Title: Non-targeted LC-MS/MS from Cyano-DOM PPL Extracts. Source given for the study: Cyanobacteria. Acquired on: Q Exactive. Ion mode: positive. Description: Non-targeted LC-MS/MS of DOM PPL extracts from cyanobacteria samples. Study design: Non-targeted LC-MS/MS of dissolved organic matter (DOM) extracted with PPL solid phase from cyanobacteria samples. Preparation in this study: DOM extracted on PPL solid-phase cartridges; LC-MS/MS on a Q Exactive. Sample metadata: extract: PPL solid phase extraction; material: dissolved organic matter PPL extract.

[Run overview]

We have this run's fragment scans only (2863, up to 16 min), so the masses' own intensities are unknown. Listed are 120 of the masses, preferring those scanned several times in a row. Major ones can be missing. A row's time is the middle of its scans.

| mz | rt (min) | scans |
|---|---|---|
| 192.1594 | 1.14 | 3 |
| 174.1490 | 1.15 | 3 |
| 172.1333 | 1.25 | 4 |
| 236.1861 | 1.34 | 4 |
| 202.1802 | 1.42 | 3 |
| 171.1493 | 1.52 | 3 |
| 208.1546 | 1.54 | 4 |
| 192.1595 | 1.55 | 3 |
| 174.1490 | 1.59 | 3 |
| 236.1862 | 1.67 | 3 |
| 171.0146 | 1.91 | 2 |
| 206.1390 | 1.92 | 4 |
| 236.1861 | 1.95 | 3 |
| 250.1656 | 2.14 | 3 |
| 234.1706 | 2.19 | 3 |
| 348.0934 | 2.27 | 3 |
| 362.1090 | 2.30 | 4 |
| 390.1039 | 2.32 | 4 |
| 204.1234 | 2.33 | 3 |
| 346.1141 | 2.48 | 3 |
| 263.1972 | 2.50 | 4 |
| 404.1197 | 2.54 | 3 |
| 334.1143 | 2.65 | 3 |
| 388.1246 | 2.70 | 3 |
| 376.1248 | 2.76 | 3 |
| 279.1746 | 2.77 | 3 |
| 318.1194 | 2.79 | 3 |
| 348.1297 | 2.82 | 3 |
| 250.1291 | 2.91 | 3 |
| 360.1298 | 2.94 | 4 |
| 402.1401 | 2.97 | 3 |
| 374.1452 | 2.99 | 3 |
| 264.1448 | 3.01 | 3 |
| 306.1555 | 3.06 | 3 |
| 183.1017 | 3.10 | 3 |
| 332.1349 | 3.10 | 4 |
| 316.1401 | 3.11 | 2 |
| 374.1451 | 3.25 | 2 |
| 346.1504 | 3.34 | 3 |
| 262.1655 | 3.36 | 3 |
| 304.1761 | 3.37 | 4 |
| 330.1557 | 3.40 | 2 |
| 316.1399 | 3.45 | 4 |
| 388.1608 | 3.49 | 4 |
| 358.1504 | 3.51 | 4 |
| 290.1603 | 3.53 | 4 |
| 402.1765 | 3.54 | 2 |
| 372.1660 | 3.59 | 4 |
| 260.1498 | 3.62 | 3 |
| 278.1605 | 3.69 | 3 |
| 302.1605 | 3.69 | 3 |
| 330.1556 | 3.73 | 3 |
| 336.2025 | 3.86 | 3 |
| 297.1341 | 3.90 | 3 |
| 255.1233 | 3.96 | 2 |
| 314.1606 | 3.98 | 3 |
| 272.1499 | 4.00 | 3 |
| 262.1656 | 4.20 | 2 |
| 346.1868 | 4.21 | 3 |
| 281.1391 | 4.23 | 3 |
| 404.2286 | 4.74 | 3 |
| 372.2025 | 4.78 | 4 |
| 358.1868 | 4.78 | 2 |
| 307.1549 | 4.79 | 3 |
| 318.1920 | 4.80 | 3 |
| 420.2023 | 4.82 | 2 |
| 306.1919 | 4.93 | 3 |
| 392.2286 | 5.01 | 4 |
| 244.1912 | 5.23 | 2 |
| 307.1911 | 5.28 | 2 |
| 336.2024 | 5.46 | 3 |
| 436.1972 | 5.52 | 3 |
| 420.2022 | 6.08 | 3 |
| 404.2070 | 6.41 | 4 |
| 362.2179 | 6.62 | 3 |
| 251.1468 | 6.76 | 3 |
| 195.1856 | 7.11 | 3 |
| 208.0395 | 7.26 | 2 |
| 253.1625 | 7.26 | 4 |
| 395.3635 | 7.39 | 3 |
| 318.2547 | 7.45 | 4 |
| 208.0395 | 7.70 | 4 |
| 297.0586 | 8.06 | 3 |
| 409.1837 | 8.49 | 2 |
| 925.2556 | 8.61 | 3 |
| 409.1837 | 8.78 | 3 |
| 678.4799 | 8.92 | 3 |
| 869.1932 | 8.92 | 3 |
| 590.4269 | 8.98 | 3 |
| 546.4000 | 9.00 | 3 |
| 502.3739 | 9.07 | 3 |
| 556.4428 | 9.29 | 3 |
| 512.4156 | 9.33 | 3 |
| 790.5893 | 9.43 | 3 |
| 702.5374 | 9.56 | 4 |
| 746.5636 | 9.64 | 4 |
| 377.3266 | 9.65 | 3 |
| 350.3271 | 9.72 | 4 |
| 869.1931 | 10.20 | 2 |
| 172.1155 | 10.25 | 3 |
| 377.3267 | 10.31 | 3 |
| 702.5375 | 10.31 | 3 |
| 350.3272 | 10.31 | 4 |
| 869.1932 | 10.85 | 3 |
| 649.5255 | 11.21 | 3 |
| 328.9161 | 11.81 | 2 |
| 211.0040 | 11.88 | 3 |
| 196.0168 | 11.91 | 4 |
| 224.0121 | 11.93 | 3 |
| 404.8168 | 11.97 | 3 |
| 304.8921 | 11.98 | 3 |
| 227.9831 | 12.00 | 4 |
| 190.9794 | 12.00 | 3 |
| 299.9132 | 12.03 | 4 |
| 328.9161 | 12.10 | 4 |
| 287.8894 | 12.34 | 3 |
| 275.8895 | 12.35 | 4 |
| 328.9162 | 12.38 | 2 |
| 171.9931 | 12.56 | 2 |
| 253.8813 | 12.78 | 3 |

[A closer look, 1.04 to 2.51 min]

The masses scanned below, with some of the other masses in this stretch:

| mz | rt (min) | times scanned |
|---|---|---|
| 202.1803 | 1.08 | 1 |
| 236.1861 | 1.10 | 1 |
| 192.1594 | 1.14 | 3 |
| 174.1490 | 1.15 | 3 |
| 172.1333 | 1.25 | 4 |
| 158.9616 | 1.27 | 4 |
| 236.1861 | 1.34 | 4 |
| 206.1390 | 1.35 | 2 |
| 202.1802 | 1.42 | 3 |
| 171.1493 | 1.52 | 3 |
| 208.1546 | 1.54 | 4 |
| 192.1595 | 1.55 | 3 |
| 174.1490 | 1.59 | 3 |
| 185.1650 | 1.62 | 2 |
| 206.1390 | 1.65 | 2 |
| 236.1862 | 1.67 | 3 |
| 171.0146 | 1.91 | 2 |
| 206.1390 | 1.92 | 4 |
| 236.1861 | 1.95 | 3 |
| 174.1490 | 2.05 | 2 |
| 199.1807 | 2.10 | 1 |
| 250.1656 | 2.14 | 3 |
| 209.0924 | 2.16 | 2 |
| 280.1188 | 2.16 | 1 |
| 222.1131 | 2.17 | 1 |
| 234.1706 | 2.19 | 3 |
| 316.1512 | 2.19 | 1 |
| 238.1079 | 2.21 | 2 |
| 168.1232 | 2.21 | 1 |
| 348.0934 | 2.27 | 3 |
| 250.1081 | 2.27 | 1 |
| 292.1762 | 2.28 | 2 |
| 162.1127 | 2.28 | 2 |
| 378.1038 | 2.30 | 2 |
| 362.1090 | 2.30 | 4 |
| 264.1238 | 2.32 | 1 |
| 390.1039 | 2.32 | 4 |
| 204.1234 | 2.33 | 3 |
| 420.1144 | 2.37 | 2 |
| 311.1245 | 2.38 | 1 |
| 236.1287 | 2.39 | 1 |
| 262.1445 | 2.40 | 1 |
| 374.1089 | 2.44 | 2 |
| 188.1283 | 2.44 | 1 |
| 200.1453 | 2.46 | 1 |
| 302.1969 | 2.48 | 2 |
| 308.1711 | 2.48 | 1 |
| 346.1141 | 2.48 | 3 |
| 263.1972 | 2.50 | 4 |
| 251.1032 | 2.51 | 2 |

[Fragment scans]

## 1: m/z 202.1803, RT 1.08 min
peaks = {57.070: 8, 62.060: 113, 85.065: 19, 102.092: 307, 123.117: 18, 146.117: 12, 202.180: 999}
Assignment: Likely 4-Hydroxy-1-(2-hydroxyethyl)-2,2,6,6-tetramethylpiperidine, CC1(C)CC(O)CC(C)(C)N1CCO (C11H23NO2, [M+H]+). (p = 0.78).
Ranked candidates for C11H23NO2 [M+H]+:
  4-Hydroxy-1-(2-hydroxyethyl)-2,2,6,6-tetramethylpiperidine, CC1(C)CC(O)CC(C)(C)N1CCO 0.78
  1-(2-hydroxyethyl)-2,2,5,6-tetramethylpiperidin-4-ol, CC1C(O)CC(C)(C)N(CCO)C1C 0.04
  1-(2-hydroxyethyl)-2,2,5,5-tetramethylpiperidin-4-ol, CC1(C)CN(CCO)C(C)(C)CC1O 0.04
  other 0.14

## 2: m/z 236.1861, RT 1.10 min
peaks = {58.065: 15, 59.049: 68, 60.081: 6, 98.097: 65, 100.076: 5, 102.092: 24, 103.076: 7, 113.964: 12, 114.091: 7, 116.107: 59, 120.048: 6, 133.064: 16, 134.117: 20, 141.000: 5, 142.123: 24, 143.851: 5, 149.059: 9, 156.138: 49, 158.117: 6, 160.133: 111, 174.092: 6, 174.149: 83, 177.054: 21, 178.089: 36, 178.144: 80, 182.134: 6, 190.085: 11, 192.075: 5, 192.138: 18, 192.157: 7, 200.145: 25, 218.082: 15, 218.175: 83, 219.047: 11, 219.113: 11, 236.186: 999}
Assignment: Losses from the precursor: H2O to 218.175. Tentatively 2-hydroxyethyl-tris(2-hydroxypropyl)azanium, CC(O)C[N+](CCO)(CC(C)O)CC(C)O (C11H26NO4, [M]+). (p = 0.56).
Ranked candidates for C11H26NO4 [M]+:
  2-hydroxyethyl-tris(2-hydroxypropyl)azanium, CC(O)C[N+](CCO)(CC(C)O)CC(C)O 0.56
  other 0.44

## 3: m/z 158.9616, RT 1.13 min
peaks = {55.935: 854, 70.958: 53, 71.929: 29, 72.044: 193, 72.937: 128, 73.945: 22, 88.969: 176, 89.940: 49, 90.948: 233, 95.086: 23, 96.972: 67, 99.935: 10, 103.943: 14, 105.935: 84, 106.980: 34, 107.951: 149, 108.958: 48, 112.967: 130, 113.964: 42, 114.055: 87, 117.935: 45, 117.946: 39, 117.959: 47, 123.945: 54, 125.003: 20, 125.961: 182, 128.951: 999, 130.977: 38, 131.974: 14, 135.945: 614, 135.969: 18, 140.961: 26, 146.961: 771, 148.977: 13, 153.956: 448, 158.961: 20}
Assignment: Reads as salt cluster ion. (p = 0.80)

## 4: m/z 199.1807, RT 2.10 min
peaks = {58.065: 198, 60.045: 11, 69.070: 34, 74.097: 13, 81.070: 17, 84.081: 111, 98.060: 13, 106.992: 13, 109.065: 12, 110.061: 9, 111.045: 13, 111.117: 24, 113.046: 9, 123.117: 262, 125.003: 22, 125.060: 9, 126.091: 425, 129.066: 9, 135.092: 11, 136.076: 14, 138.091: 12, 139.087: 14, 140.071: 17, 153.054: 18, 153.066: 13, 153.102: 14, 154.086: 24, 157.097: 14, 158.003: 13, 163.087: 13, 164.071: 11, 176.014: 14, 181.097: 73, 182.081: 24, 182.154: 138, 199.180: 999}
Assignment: Losses from the precursor: NH3 to 182.154. Likely N-(2,2,6,6-tetramethylpiperidin-4-yl)acetamide, CC(=O)NC1CC(C)(C)NC(C)(C)C1 (C11H22N2O, [M+H]+). (p = 0.73). Likely class: Piperidines.
Ranked candidates for C11H22N2O [M+H]+:
  N-(2,2,6,6-tetramethylpiperidin-4-yl)acetamide, CC(=O)NC1CC(C)(C)NC(C)(C)C1 0.73
  other 0.27

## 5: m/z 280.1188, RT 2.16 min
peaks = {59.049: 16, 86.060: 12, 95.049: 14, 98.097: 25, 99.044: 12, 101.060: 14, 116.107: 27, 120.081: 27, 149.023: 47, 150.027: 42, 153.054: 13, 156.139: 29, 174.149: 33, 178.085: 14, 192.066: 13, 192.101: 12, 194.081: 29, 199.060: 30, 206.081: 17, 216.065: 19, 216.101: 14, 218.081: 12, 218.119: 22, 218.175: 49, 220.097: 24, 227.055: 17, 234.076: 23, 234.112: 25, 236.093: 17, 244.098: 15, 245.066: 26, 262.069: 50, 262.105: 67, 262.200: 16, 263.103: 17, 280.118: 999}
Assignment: Losses from the precursor: 2 H2O to 244.098, CH2O2 to 234.112, C2H6O to 234.076, C2H4O2 to 220.097. Tentative composition C14H18NO5+. This scan alone may not settle the call. (p = 0.81)

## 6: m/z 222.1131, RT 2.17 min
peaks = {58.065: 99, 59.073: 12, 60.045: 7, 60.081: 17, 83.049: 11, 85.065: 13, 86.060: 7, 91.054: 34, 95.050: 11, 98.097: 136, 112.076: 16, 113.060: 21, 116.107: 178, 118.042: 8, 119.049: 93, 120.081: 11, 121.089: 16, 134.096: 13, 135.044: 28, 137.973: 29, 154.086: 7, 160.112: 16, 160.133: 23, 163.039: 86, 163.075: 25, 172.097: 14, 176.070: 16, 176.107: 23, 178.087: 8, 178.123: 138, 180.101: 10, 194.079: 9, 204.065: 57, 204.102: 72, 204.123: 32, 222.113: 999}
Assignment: Losses from the precursor: H2O to 204.102, CO2 to 178.123, CH2O2 to 176.107, C3H9N to 163.039. Likely formula C12H15NO3 ([M+H]+, ion C12H16NO3+). (p = 0.73)

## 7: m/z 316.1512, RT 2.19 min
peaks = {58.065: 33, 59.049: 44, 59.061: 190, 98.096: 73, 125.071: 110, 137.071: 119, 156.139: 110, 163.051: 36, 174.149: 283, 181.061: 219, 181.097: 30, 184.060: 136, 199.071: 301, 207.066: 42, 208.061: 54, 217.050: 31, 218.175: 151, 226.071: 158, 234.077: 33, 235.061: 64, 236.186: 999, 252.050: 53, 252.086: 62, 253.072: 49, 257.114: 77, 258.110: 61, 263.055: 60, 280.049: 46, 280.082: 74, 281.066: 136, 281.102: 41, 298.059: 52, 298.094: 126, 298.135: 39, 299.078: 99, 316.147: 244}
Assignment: Tentative composition C13H22N3O6+. (p = 0.75)

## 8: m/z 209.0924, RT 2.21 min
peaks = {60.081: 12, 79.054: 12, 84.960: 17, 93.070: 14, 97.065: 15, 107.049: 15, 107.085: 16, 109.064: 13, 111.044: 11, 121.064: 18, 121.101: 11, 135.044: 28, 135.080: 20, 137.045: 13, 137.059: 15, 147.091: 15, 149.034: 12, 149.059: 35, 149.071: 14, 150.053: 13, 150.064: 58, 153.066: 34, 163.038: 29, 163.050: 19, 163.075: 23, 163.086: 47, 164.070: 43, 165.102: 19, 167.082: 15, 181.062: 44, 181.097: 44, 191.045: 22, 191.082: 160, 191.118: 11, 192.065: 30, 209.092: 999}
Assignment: Losses from the precursor: H2O to 191.082, CO to 181.097, CH3NO to 164.070, CH2O2 to 163.086. Likely formula C10H12N2O3 ([M+H]+, ion C10H13N2O3+). (p = 0.76)

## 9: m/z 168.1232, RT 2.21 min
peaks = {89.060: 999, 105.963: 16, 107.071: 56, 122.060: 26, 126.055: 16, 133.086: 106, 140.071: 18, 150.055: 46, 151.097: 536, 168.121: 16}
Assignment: Losses from the precursor: NH3 to 151.097, H2O + NH3 to 133.086. Likely Triethylene glycol, OCCOCCOCCO (C6H14O4, [M+NH4]+). (p = 0.81). Likely class: Organooxygen compounds.
Ranked candidates for C6H14O4 [M+NH4]+:
  Triethylene glycol, OCCOCCOCCO 0.81
  other 0.19

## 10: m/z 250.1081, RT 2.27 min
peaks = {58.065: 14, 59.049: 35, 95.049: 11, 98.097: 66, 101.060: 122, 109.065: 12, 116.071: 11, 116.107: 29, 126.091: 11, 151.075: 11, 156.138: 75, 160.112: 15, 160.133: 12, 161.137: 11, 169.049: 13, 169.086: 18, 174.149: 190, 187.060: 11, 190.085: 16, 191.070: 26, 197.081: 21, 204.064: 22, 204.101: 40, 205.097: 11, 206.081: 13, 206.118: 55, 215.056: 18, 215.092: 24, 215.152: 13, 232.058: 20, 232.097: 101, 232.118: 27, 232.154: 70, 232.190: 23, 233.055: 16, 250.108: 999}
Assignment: Losses from the precursor: H2O to 232.097, CO2 to 206.118, CH2O2 to 204.101. Tentative composition C13H16NO4+. This scan alone may not settle the call.

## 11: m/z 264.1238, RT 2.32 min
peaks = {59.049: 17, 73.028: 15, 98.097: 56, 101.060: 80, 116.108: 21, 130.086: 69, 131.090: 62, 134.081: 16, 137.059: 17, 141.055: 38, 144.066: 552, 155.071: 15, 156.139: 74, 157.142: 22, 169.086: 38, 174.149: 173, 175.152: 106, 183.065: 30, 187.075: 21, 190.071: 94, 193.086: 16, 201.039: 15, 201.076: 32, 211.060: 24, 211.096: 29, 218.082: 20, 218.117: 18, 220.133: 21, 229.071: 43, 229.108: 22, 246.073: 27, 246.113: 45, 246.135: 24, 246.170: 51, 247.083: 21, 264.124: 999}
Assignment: Likely formula C14H17NO4 ([M+H]+, ion C14H18NO4+). (p = 0.79)

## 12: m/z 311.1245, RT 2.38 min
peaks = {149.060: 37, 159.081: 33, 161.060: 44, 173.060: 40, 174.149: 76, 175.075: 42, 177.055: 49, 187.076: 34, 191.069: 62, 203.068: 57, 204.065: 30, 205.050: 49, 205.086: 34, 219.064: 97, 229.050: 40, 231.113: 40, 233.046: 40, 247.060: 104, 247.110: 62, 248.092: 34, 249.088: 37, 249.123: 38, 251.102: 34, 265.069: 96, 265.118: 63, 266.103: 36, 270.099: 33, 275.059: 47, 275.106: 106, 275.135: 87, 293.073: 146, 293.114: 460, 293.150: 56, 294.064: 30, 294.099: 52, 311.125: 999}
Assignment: Losses from the precursor: NH3 to 294.099, H2O to 293.114. Tentative composition C14H19N2O6+. (p = 0.78)

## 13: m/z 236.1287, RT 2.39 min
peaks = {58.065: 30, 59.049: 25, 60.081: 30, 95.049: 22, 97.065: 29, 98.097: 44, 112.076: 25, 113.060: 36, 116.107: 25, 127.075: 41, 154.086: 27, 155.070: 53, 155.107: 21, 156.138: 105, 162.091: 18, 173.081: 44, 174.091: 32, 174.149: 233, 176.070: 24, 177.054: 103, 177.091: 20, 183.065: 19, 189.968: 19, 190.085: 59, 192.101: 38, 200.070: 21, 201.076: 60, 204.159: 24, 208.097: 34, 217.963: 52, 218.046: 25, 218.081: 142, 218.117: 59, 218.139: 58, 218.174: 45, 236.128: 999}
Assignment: Losses from the precursor: H2O to 218.117, C2H4 to 208.097, C3H9N to 177.054. Ion formula C13H18NO3+; adduct and structure open. This scan alone may not settle the call.

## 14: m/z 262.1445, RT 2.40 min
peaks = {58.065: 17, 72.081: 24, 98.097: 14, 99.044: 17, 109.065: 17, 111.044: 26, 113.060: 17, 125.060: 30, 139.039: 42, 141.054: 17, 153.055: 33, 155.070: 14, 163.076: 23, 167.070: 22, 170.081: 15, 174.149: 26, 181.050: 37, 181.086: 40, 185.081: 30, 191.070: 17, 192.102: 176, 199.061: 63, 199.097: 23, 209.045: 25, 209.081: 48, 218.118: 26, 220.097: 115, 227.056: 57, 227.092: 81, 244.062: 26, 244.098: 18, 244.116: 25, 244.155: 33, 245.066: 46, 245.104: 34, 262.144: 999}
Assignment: Losses from the precursor: C3H6 to 220.097. Low-mass fragments fit 153.055 C8H9O3+, 109.065 C7H9O+, 99.044 C5H7O2+, 72.081 C4H10N+, 58.065 C3H8N+.

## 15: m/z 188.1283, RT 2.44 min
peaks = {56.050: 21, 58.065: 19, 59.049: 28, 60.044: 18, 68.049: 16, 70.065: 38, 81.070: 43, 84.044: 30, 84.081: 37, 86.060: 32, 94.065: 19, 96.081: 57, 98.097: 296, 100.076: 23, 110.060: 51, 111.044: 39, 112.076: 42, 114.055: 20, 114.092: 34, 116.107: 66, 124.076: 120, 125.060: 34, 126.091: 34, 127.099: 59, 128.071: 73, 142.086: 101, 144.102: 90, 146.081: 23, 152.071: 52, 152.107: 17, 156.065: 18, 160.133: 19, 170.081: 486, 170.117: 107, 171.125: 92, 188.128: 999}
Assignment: Losses from the precursor: H2O to 170.117, C2H6O to 142.086. Tentative composition C9H18NO3+. (p = 0.80)

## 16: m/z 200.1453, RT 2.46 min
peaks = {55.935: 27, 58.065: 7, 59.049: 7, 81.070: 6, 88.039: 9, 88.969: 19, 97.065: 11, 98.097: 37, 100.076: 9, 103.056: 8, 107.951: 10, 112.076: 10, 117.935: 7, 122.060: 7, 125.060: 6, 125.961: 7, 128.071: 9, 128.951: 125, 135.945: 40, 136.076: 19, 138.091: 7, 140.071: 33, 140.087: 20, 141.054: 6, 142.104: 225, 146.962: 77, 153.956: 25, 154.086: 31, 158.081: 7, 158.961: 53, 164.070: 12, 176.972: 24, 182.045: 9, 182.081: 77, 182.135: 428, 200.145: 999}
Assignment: Losses from the precursor: H2O to 182.135. Low-mass fragments fit 98.097 C6H12N+.

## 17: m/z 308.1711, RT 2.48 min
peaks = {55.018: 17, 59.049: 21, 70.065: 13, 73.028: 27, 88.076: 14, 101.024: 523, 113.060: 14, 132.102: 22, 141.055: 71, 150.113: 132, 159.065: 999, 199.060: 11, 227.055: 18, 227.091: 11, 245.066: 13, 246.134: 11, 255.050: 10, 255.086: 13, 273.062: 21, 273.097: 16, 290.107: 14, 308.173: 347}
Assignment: Tentative composition C13H26NO7+. (p = 0.85)

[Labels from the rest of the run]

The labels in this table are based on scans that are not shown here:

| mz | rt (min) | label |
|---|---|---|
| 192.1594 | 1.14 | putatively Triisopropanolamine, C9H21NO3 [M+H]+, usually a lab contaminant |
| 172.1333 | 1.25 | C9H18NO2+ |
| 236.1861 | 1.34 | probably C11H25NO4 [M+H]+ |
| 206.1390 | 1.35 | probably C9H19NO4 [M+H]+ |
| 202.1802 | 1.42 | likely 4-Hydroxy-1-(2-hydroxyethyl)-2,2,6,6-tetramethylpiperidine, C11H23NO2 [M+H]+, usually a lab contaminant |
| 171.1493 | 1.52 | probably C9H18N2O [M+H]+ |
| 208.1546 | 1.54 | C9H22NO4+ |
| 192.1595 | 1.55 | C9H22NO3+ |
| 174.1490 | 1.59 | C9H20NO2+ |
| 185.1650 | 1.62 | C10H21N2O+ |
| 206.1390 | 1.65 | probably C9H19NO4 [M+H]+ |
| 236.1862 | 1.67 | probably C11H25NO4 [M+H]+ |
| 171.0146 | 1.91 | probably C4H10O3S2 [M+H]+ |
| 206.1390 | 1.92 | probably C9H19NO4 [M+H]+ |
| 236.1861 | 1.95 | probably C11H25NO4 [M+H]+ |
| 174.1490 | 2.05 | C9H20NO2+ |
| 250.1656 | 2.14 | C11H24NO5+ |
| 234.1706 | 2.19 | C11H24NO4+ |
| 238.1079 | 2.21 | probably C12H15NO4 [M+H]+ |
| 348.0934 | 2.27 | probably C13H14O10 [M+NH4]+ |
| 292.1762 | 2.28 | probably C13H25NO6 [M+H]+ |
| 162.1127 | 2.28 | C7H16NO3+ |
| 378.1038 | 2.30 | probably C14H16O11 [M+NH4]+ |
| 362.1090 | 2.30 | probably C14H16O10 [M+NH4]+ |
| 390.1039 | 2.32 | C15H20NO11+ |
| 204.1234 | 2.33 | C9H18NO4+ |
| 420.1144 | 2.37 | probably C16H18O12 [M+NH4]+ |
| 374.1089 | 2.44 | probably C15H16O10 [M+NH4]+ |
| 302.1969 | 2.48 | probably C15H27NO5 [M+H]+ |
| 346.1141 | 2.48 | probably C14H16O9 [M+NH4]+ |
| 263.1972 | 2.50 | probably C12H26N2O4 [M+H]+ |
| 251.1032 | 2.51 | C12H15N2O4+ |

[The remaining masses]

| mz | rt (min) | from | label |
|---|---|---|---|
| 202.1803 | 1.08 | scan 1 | likely 4-Hydroxy-1-(2-hydroxyethyl)-2,2,6,6-tetramethylpiperidine, C11H23NO2 [M+H]+, usually a lab contaminant |
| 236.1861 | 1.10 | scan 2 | tentatively 2-hydroxyethyl-tris(2-hydroxypropyl)azanium, C11H26NO4 [M]+ |
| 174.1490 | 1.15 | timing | probably [M+H-H2O]+ of the molecule that gives 192.1594 (putatively Triisopropanolamine), usually a lab contaminant |
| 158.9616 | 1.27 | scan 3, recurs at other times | probably a salt cluster ion (perhaps background, or a peak's tail) |
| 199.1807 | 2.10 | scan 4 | likely N-(2,2,6,6-tetramethylpiperidin-4-yl)acetamide, C11H22N2O [M+H]+, usually a lab contaminant |
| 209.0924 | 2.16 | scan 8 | probably C10H12N2O3 [M+H]+ |
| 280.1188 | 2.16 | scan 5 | tentatively C14H18NO5+ |
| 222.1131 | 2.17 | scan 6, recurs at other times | probably C12H15NO3 [M+H]+ (perhaps background, or a peak's tail) |
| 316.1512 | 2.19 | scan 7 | tentatively C13H22N3O6+ |
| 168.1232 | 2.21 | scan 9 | likely Triethylene glycol, C6H14O4 [M+NH4]+, usually a lab contaminant |
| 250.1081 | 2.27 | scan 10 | tentatively C13H16NO4+ |
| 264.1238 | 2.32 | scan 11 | probably C14H17NO4 [M+H]+ |
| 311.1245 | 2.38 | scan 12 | tentatively C14H19N2O6+ |
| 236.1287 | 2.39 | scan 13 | probably C13H18NO3+ |
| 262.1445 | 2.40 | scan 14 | unlabelled |
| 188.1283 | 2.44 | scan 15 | tentatively C9H18NO3+ |
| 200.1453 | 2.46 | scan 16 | unlabelled |
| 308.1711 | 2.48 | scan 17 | tentatively C13H26NO7+ |

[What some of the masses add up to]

- At 1.14 min, 2 masses probably come from one molecule, putatively Triisopropanolamine (C9H21NO3), usually a lab contaminant: 192.1594 [M+H]+ and 174.1490 [M+H-H2O]+.